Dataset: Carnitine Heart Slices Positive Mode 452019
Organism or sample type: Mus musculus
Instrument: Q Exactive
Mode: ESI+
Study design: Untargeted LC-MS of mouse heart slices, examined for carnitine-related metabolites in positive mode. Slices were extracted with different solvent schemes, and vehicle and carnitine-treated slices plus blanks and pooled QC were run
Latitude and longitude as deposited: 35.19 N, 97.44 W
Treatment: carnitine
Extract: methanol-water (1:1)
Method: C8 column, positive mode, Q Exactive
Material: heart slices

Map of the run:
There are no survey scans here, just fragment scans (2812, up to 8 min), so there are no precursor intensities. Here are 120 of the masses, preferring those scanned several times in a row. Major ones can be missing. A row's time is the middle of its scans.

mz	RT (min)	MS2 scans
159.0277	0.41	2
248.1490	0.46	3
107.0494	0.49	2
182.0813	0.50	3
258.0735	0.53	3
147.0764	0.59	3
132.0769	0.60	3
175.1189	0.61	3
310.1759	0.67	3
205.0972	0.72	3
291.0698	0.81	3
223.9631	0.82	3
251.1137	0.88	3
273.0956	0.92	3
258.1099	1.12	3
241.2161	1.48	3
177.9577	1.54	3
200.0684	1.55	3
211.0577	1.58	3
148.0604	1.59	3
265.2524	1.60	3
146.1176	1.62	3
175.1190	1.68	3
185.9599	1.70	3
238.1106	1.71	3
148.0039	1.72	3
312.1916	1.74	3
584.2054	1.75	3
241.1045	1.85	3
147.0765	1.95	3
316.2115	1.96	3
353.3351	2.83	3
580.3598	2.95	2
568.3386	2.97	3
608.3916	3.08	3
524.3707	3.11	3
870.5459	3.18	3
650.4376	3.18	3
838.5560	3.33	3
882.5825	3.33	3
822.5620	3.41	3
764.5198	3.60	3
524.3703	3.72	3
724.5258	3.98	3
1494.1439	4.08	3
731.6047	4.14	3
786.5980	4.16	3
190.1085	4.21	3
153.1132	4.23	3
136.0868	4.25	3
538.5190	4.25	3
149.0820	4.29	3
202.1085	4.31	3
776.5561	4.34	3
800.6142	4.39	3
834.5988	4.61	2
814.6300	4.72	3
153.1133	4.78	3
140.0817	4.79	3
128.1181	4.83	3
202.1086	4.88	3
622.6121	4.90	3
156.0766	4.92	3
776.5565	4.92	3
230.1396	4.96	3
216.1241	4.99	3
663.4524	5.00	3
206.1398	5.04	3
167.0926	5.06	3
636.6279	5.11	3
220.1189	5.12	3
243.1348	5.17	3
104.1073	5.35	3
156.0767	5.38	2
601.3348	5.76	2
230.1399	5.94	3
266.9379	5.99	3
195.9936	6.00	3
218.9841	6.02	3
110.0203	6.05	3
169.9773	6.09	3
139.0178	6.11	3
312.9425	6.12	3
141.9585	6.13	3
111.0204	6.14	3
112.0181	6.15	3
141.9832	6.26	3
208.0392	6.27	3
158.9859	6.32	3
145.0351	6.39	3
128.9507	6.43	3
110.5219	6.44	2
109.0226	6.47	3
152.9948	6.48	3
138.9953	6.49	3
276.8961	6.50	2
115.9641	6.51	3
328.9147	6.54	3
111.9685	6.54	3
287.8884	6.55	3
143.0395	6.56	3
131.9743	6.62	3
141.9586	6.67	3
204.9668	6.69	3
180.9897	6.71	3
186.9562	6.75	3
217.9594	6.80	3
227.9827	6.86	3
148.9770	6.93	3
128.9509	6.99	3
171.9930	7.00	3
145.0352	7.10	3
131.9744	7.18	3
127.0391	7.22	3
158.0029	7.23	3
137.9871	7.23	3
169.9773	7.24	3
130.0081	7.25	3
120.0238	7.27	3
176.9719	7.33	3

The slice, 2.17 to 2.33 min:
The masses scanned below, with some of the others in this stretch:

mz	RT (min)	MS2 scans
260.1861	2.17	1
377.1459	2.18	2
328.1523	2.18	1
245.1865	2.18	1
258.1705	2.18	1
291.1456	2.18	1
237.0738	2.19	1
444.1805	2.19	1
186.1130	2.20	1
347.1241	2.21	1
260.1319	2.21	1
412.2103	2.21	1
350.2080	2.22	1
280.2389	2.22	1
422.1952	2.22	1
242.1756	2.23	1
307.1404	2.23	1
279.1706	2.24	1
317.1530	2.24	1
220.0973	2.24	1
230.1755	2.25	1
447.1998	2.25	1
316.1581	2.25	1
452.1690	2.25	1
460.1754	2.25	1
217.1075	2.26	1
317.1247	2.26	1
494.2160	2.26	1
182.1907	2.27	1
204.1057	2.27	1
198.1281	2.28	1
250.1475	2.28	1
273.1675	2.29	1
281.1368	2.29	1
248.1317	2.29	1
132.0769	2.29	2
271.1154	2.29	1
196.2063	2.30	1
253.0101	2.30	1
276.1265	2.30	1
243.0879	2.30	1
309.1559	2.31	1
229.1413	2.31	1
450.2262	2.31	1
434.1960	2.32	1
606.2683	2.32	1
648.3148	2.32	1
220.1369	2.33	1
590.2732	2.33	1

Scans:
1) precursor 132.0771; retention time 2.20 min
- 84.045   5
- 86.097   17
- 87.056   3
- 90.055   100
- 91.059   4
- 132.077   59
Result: Likely Creatine, CN(CC(=O)O)C(=N)N (C4H9N3O2, [M+H]+). Confidence 0.88. Class: Carboxylic acids and derivatives.
Possible structures for C4H9N3O2 [M+H]+ (probability): Creatine, CN(CC(=O)O)C(=N)N 88%; other 12%
Assigned peaks: 132.077: C4H10N3O2+ precursor; 90.055: C3H8NO2+

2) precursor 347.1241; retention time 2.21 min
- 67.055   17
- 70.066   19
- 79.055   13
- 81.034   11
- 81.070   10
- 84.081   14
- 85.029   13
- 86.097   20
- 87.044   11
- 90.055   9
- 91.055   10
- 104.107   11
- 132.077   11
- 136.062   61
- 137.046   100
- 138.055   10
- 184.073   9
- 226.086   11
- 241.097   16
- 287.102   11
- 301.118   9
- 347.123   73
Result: Ion formula probably C17H19N2O6+. The call may need more than this one scan. Confidence 0.56.
Assigned peaks: 347.123: C17H19N2O6+ precursor; 301.118: C16H17N2O4+; 241.097: C14H13N2O2+; 226.086: C14H12NO2+; 138.055: C7H8NO2+; 137.046: C4H9O5+; 136.062: C4H10NO4+; 91.055: C7H7+; 90.055: C3H8NO2+; 87.044: C4H7O2+; 86.097: C5H12N+; 85.029: C4H5O2+; 84.081: C5H10N+; 81.070: C6H9+; 81.034: C5H5O+; 79.055: C6H7+; 70.066: C4H8N+; 67.055: C5H7+

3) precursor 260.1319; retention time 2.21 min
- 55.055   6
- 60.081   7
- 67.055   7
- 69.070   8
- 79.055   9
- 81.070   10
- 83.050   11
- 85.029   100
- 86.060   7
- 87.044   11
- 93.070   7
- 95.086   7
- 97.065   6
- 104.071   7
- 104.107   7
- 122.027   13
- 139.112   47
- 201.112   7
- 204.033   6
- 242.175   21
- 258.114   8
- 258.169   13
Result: C12H22NO3S+; most likely C12H21NO3S as [M+H]+. No structure assigned. Confidence 0.71.
Assigned peaks: 139.112: C9H15O+; 122.027: C3H8NO2S+; 104.107: C5H14NO+; 104.071: C4H10NO2+; 97.065: C6H9O+; 95.086: C7H11+; 93.070: C7H9+; 87.044: C4H7O2+; 86.060: C4H8NO+; 85.029: C4H5O2+; 83.050: C5H7O+; 81.070: C6H9+; 79.055: C6H7+; 69.070: C5H9+; 67.055: C5H7+; 60.081: C3H10N+; 55.055: C4H7+

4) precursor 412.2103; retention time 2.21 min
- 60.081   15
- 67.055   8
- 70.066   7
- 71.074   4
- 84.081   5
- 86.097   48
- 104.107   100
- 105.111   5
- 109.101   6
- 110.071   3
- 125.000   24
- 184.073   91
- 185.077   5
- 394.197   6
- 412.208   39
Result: A weak lead: LPC 9:1;O, C17H34NO8P, [M+H]+. Confidence 0.75.
Assigned peaks: 412.208: C17H35NO8P+ precursor; 184.073: C5H15NO4P+; 125.000: C2H6O4P+; 109.101: C8H13+; 104.107: C5H14NO+; 86.097: C5H12N+; 84.081: C5H10N+; 70.066: C4H8N+; 67.055: C5H7+; 60.081: C3H10N+

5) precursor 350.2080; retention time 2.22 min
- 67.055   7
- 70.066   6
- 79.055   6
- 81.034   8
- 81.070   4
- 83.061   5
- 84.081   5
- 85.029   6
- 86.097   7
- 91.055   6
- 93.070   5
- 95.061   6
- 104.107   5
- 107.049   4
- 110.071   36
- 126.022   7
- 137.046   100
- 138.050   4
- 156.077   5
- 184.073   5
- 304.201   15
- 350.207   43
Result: By mass alone: 110.071 C5H8N3+, 104.107 C5H14NO+, 95.061 C5H7N2+, 91.055 C7H7+, 86.097 C5H12N+, 85.029 C4H5O2+, 83.061 C4H7N2+, 81.034 C5H5O+, 79.055 C6H7+, 70.066 C4H8N+, 67.055 C5H7+.

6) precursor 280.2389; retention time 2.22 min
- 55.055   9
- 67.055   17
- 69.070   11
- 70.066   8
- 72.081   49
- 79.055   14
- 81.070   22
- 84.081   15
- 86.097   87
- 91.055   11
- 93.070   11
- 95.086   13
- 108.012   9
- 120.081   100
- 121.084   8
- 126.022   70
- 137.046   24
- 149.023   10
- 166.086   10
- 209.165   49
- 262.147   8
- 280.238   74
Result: By mass alone: 120.081 C8H10N+, 95.086 C7H11+, 93.070 C7H9+, 91.055 C7H7+, 86.097 C5H12N+, 84.081 C5H10N+, 81.070 C6H9+, 79.055 C6H7+, 72.081 C4H10N+, 70.066 C4H8N+, 69.070 C5H9+, 67.055 C5H7+, 55.055 C4H7+.

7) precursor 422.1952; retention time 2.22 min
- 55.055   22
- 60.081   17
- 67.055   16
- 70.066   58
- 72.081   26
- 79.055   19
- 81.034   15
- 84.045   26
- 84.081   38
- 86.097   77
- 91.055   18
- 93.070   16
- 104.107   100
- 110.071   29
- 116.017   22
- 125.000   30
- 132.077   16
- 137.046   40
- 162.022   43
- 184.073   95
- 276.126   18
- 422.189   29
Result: By mass alone: 110.071 C5H8N3+, 104.107 C5H14NO+, 93.070 C7H9+, 91.055 C7H7+, 86.097 C5H12N+, 84.081 C5H10N+, 84.045 C4H6NO+, 81.034 C5H5O+, 79.055 C6H7+, 72.081 C4H10N+, 70.066 C4H8N+, 67.055 C5H7+, 60.081 C3H10N+, 55.055 C4H7+.

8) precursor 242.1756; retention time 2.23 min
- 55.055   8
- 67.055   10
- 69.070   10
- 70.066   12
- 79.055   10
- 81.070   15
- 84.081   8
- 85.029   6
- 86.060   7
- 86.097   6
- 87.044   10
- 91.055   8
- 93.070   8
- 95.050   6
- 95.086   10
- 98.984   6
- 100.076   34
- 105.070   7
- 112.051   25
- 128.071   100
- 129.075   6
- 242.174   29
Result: Ion formula probably C13H24NO3+. This scan alone may not settle the call. Confidence 0.77.
Assigned peaks: 242.174: C13H24NO3+ precursor; 128.071: C6H10NO2+; 105.070: C8H9+; 100.076: C5H10NO+; 95.086: C7H11+; 95.050: C6H7O+; 93.070: C7H9+; 91.055: C7H7+; 87.044: C4H7O2+; 86.097: C5H12N+; 86.060: C4H8NO+; 85.029: C4H5O2+; 84.081: C5H10N+; 81.070: C6H9+; 79.055: C6H7+; 70.066: C4H8N+; 69.070: C5H9+; 67.055: C5H7+; 55.055: C4H7+

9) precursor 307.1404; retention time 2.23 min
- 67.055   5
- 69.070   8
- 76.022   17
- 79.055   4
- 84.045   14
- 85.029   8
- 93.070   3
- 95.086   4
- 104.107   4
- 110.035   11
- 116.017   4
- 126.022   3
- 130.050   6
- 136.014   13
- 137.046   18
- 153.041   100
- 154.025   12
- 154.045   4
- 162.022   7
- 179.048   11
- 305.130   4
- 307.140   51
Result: By mass alone: 130.050 C5H8NO3+, 110.035 C4H4N3O+, 85.029 C4H5O2+, 84.045 C4H6NO+, 69.070 C5H9+, 67.055 C5H7+.

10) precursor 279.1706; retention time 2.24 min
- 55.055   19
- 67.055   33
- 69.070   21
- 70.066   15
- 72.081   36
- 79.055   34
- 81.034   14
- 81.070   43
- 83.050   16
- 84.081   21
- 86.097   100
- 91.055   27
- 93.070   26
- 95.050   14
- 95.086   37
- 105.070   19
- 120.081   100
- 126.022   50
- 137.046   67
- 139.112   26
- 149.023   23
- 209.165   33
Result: Ion formula probably C15H23N2O3+. This scan alone may not settle the call. Confidence 0.51.
Assigned peaks: 209.165: C12H21N2O+; 149.023: C8H5O3+; 139.112: C9H15O+; 120.081: C8H10N+; 105.070: C8H9+; 95.086: C7H11+; 95.050: C6H7O+; 93.070: C7H9+; 91.055: C7H7+; 86.097: C5H12N+; 84.081: C5H10N+; 83.050: C5H7O+; 81.070: C6H9+; 81.034: C5H5O+; 79.055: C6H7+; 72.081: C4H10N+; 70.066: C4H8N+; 69.070: C5H9+; 67.055: C5H7+; 55.055: C4H7+

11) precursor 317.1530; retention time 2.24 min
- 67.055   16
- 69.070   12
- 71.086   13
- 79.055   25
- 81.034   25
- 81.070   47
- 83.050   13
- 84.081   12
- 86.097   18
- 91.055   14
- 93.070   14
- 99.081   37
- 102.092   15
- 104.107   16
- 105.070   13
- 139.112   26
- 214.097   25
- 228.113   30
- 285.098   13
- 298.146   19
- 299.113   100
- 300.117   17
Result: Ion formula probably C14H25N2O4S+. Another ion of the same compound would help confirm this. Confidence 0.85.
Assigned peaks: 139.112: C9H15O+; 105.070: C8H9+; 104.107: C5H14NO+; 102.092: C5H12NO+; 99.081: C6H11O+; 93.070: C7H9+; 91.055: C7H7+; 86.097: C5H12N+; 84.081: C5H10N+; 83.050: C5H7O+; 81.070: C6H9+; 81.034: C5H5O+; 79.055: C6H7+; 71.086: C5H11+; 69.070: C5H9+; 67.055: C5H7+

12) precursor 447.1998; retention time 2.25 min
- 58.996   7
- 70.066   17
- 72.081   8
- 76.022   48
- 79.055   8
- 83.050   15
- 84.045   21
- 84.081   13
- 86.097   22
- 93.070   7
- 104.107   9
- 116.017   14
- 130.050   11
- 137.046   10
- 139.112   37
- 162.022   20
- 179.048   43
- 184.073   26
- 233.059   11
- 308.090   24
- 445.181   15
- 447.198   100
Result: Ranked ion formulas (unconfirmed): C23H29F2N4OS+ 0.78. The first would be C23H28F2N4OS as [M+H]+. If C23H29F2N4OS+: assigned product ions: 139.112 C9H15O+, 137.046 C5H5N4O+, 116.017 C4H6NOS+, 104.107 C5H14NO+, 86.097 C5H12N+, 84.081 C5H10N+, 84.045 C4H6NO+, 83.050 C5H7O+, 76.022 C2H6NS+, 72.081 C4H10N+, 70.066 C4H8N+, 58.996 C2H3S+.

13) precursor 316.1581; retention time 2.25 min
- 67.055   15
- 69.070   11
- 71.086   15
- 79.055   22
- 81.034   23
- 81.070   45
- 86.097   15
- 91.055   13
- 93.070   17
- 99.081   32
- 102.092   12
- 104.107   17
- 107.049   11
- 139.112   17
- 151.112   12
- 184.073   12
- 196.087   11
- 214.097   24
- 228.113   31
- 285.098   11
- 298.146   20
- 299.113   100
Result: By mass alone: 107.049 C7H7O+, 104.107 C5H14NO+, 102.092 C5H12NO+, 99.081 C6H11O+, 93.070 C7H9+, 91.055 C7H7+, 86.097 C5H12N+, 81.070 C6H9+, 81.034 C5H5O+, 79.055 C6H7+, 71.086 C5H11+, 69.070 C5H9+, 67.055 C5H7+.

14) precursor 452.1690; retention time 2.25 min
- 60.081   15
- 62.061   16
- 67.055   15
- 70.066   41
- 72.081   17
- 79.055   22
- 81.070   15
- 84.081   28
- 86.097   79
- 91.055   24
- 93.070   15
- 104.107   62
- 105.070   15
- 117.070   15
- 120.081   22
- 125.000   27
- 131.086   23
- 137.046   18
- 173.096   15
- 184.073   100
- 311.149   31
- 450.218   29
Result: By mass alone: 131.086 C10H11+, 120.081 C8H10N+, 117.070 C9H9+, 105.070 C8H9+, 104.107 C5H14NO+, 93.070 C7H9+, 91.055 C7H7+, 86.097 C5H12N+, 84.081 C5H10N+, 81.070 C6H9+, 79.055 C6H7+, 72.081 C4H10N+, 70.066 C4H8N+, 67.055 C5H7+, 62.061 C2H8NO+, 60.081 C3H10N+.

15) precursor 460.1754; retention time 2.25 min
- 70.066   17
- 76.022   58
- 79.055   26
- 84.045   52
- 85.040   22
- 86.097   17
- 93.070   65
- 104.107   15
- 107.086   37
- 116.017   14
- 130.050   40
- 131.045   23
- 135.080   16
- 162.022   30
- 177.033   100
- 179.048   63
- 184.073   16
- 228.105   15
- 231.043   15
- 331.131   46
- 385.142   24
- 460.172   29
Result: Ion formula probably C19H30N3O8S+. Confidence 0.59.
Possible structures for C19H29N3O8S [M+H]+ (probability): CCC=CC=CC(CC(=O)O)SCC(NC(=O)CCC(N)C(=O)O)C(=O)NCC(=O)O (in silico) 18%; other 82%
Assigned peaks: 460.172: C19H30N3O8S+ precursor; 228.105: C11H18NO2S+; 177.033: C5H9N2O3S+; 162.022: C5H8NO3S+; 135.080: C9H11O+; 131.045: C4H7N2O3+; 130.050: C5H8NO3+; 116.017: C4H6NOS+; 107.086: C8H11+; 104.107: C5H14NO+; 93.070: C7H9+; 86.097: C5H12N+; 85.040: C3H5N2O+; 84.045: C4H6NO+; 79.055: C6H7+; 76.022: C2H6NS+; 70.066: C4H8N+

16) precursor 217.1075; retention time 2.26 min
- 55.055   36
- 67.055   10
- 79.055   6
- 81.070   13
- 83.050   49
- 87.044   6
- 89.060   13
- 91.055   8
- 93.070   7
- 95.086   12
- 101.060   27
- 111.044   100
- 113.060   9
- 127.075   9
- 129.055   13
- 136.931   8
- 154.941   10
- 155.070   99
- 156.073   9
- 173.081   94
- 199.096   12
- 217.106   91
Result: C10H17O5+; most likely C10H16O5 as [M+H]+. No structure assigned. Confidence 0.86.
Assigned peaks: 217.106: C10H17O5+ precursor; 199.096: C10H15O4+; 173.081: C8H13O4+; 155.070: C8H11O3+; 129.055: C6H9O3+; 127.075: C7H11O2+; 113.060: C6H9O2+; 111.044: C6H7O2+; 101.060: C5H9O2+; 95.086: C7H11+; 93.070: C7H9+; 91.055: C7H7+; 89.060: C4H9O2+; 87.044: C4H7O2+; 83.050: C5H7O+; 81.070: C6H9+; 79.055: C6H7+; 67.055: C5H7+; 55.055: C4H7+

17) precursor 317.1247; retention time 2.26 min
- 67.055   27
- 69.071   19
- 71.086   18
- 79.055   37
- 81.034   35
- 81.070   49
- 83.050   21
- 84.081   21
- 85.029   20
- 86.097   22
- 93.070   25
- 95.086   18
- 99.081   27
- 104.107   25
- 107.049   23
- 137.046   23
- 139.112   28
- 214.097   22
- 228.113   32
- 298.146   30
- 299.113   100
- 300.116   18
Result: Ranked ion formulas (unconfirmed): C15H17N4O4+ 0.65. The first would be C15H16N4O4 as [M+H]+. If C15H17N4O4+: fragments: 299.113 C15H15N4O3+, 228.113 C13H14N3O+, 214.097 C12H12N3O+, 137.046 C5H5N4O+, 107.049 C7H7O+, 99.081 C6H11O+, 95.086 C7H11+, 93.070 C7H9+, 86.097 C5H12N+, 85.029 C4H5O2+, 84.081 C5H10N+, 83.050 C5H7O+, 81.070 C6H9+, 81.034 C5H5O+, 79.055 C6H7+, 71.086 C5H11+, 69.071 C5H9+, 67.055 C5H7+.

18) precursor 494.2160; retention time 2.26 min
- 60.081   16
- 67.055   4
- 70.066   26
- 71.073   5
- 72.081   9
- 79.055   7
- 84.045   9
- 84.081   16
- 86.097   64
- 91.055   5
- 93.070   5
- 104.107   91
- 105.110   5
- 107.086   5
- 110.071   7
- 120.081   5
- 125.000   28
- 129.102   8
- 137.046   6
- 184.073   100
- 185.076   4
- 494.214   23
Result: By mass alone: 110.071 C5H8N3+, 104.107 C5H14NO+, 93.070 C7H9+, 91.055 C7H7+, 86.097 C5H12N+, 84.081 C5H10N+, 84.045 C4H6NO+, 79.055 C6H7+, 72.081 C4H10N+, 70.066 C4H8N+, 60.081 C3H10N+.

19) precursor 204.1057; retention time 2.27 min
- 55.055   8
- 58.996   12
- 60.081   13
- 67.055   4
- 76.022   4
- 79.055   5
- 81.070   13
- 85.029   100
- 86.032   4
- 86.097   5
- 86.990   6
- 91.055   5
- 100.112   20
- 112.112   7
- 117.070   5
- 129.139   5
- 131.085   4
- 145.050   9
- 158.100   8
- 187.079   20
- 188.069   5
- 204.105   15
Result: Ion formula probably C9H18NO2S+. The call may need more than this one scan. Confidence 0.67.
Assigned peaks: 204.105: C9H18NO2S+ precursor; 187.079: C9H15O2S+; 158.100: C8H16NS+; 117.070: C9H9+; 112.112: C7H14N+; 100.112: C6H14N+; 91.055: C7H7+; 86.990: C3H3OS+; 86.097: C5H12N+; 85.029: C4H5O2+; 81.070: C6H9+; 79.055: C6H7+; 76.022: C2H6NS+; 67.055: C5H7+; 60.081: C3H10N+; 58.996: C2H3S+; 55.055: C4H7+

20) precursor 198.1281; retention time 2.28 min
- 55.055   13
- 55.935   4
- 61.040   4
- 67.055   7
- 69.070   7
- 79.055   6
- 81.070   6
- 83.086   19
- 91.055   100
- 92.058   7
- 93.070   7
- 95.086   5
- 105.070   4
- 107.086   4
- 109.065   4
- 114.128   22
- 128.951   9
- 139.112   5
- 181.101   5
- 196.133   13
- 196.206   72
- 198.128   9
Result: Ion formula probably C14H16N+. Confidence 0.87.
Assigned peaks: 198.128: C14H16N+ precursor; 181.101: C14H13+; 107.086: C8H11+; 95.086: C7H11+; 93.070: C7H9+; 91.055: C7H7+; 83.086: C6H11+; 81.070: C6H9+; 79.055: C6H7+; 69.070: C5H9+; 67.055: C5H7+; 55.055: C4H7+

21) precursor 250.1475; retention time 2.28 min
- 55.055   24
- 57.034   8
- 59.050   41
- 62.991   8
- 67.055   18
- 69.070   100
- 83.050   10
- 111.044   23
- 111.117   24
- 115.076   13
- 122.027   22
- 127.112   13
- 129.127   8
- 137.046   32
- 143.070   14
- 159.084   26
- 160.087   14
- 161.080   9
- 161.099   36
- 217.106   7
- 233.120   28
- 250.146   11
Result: C11H24NO3S+; most likely C11H23NO3S as [M+H]+. No structure assigned. This scan alone may not settle the call. Confidence 0.70.
Possible structures for C11H23NO3S [M+H]+ (probability): 2-amino-3-(8-hydroxyoctylsulfanyl)propanoic acid, NC(CSCCCCCCCCO)C(=O)O 11%; CCCCCC(CCO)SCC(N)C(=O)O (in silico) 7%; other 82%
Assigned peaks: 250.146: C11H24NO3S+ precursor; 233.120: C11H21O3S+; 161.099: C8H17OS+; 159.084: C8H15OS+; 143.070: C7H11O3+; 129.127: C8H17O+; 127.112: C8H15O+; 122.027: C3H8NO2S+; 115.076: C6H11O2+; 111.117: C8H15+; 111.044: C6H7O2+; 83.050: C5H7O+; 69.070: C5H9+; 67.055: C5H7+; 62.991: CH3OS+; 59.050: C3H7O+; 57.034: C3H5O+; 55.055: C4H7+

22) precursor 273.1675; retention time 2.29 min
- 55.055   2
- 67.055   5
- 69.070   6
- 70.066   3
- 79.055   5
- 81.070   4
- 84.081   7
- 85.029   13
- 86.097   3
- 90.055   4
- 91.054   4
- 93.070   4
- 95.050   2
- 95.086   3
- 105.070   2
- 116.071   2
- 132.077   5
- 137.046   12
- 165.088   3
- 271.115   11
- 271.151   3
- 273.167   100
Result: By mass alone: 105.070 C8H9+, 95.086 C7H11+, 93.070 C7H9+, 91.054 C7H7+, 86.097 C5H12N+, 84.081 C5H10N+, 81.070 C6H9+, 79.055 C6H7+, 70.066 C4H8N+, 69.070 C5H9+, 67.055 C5H7+, 55.055 C4H7+.

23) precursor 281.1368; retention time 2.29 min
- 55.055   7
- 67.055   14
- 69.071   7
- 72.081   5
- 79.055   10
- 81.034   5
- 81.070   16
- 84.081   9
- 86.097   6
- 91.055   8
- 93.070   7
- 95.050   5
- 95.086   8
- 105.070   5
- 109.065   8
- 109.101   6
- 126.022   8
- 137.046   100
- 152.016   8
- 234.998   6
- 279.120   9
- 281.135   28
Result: Ion formula probably C15H21O5+. Another ion of the same compound would help confirm this. Confidence 0.54.
Assigned peaks: 137.046: C4H9O5+; 109.101: C8H13+; 109.065: C7H9O+; 105.070: C8H9+; 95.086: C7H11+; 95.050: C6H7O+; 93.070: C7H9+; 91.055: C7H7+; 81.070: C6H9+; 81.034: C5H5O+; 79.055: C6H7+; 69.071: C5H9+; 67.055: C5H7+; 55.055: C4H7+

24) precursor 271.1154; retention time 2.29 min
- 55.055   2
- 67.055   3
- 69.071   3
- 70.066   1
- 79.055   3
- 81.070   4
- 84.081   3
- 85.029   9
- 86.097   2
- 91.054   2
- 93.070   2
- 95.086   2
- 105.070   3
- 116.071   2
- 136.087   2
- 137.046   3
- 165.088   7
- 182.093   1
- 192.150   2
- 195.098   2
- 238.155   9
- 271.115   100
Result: By mass alone: 136.087 C7H10N3+, 116.071 C5H10NO2+, 105.070 C8H9+, 95.086 C7H11+, 93.070 C7H9+, 91.054 C7H7+, 86.097 C5H12N+, 85.029 C4H5O2+, 84.081 C5H10N+, 81.070 C6H9+, 79.055 C6H7+, 70.066 C4H8N+, 69.071 C5H9+, 67.055 C5H7+, 55.055 C4H7+.

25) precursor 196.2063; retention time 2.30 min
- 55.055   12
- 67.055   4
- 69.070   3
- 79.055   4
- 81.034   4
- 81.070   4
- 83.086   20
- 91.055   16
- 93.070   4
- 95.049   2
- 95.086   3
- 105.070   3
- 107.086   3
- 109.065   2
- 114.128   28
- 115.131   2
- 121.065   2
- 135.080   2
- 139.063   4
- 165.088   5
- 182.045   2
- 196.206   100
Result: C13H26N+; most likely C13H25N as [M+H]+. No structure assigned. Confidence 0.80.
Possible structures for C13H25N [M+H]+ (probability): N,N-Dicyclohexylmethylamine, CN(C1CCCCC1)C1CCCCC1 15%; other 85%
Assigned peaks: 196.206: C13H26N+ precursor; 114.128: C7H16N+; 107.086: C8H11+; 95.086: C7H11+; 93.070: C7H9+; 83.086: C6H11+; 81.070: C6H9+; 79.055: C6H7+; 69.070: C5H9+; 67.055: C5H7+; 55.055: C4H7+

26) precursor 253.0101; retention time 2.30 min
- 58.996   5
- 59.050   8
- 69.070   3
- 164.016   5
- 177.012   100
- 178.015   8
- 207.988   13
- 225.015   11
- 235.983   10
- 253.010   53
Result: [M+H]+ of C10H8N2O2S2; best candidate, uncertain: Oc1ccc2nc(C3=NC(O)CS3)sc2c1. Confidence 0.60.
Possible structures for C10H8N2O2S2 [M+H]+ (probability): Oc1ccc2nc(C3=NC(O)CS3)sc2c1 60%; Oc1cccc2sc(C3=NC(O)CS3)nc12 (in silico) 3%; other 37%
Assigned peaks: 253.010: C10H9N2O2S2+ precursor; 235.983: C10H6NO2S2+; 225.015: C9H9N2OS2+; 207.988: C9H6NOS2+; 177.012: C8H5N2OS+; 164.016: C8H6NOS+; 58.996: C2H3S+

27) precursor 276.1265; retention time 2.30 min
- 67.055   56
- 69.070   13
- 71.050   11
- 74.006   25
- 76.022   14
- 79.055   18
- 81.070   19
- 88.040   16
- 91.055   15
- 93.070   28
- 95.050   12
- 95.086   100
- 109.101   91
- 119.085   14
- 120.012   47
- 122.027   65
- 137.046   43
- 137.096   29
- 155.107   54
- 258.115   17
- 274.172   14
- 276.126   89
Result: The ion is C12H22NO4S+. Confidence 0.99.
Assigned peaks: 276.126: C12H22NO4S+ precursor; 258.115: C12H20NO3S+; 155.107: C9H15O2+; 137.096: C9H13O+; 122.027: C3H8NO2S+; 120.012: C3H6NO2S+; 119.085: C9H11+; 109.101: C8H13+; 95.086: C7H11+; 95.050: C6H7O+; 93.070: C7H9+; 91.055: C7H7+; 88.040: C3H6NO2+; 81.070: C6H9+; 79.055: C6H7+; 76.022: C2H6NS+; 74.006: C2H4NS+; 71.050: C4H7O+; 69.070: C5H9+; 67.055: C5H7+

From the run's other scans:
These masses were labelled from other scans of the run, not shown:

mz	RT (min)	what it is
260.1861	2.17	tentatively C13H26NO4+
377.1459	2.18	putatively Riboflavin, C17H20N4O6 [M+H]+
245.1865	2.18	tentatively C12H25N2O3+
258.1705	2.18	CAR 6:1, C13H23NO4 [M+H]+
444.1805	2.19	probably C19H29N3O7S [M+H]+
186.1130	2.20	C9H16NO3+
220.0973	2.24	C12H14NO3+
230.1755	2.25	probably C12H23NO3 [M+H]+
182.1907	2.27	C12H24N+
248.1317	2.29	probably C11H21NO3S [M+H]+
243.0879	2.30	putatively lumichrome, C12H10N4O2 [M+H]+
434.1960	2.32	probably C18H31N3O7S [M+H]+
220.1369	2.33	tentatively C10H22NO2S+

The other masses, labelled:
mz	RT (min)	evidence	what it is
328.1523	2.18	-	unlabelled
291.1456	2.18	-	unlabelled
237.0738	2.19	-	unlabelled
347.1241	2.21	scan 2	tentatively C17H19N2O6+
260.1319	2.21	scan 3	probably C12H21NO3S [M+H]+
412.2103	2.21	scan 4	tentatively LPC 9:1;O, C17H34NO8P [M+H]+
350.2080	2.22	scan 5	unlabelled
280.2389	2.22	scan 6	unlabelled
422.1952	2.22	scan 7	unlabelled
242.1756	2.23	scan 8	tentatively C13H24NO3+
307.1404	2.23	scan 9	unlabelled
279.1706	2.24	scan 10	tentatively C15H23N2O3+
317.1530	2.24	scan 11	tentatively C14H25N2O4S+
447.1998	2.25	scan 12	unlabelled
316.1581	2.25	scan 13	unlabelled
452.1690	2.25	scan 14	unlabelled
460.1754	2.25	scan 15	tentatively C19H30N3O8S+
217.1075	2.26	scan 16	probably C10H16O5 [M+H]+
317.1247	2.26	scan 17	unlabelled
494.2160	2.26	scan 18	unlabelled
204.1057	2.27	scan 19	tentatively C9H18NO2S+
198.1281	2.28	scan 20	tentatively C14H16N+
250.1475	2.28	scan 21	probably C11H23NO3S [M+H]+
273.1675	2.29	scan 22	unlabelled
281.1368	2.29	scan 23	tentatively C15H21O5+
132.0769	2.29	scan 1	likely Creatine, C4H9N3O2 [M+H]+
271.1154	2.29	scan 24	unlabelled
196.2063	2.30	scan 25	probably C13H25N [M+H]+
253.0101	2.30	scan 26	tentatively Oc1ccc2nc(C3=NC(O)CS3)sc2c1, C10H8N2O2S2 [M+H]+
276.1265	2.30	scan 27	C12H22NO4S+
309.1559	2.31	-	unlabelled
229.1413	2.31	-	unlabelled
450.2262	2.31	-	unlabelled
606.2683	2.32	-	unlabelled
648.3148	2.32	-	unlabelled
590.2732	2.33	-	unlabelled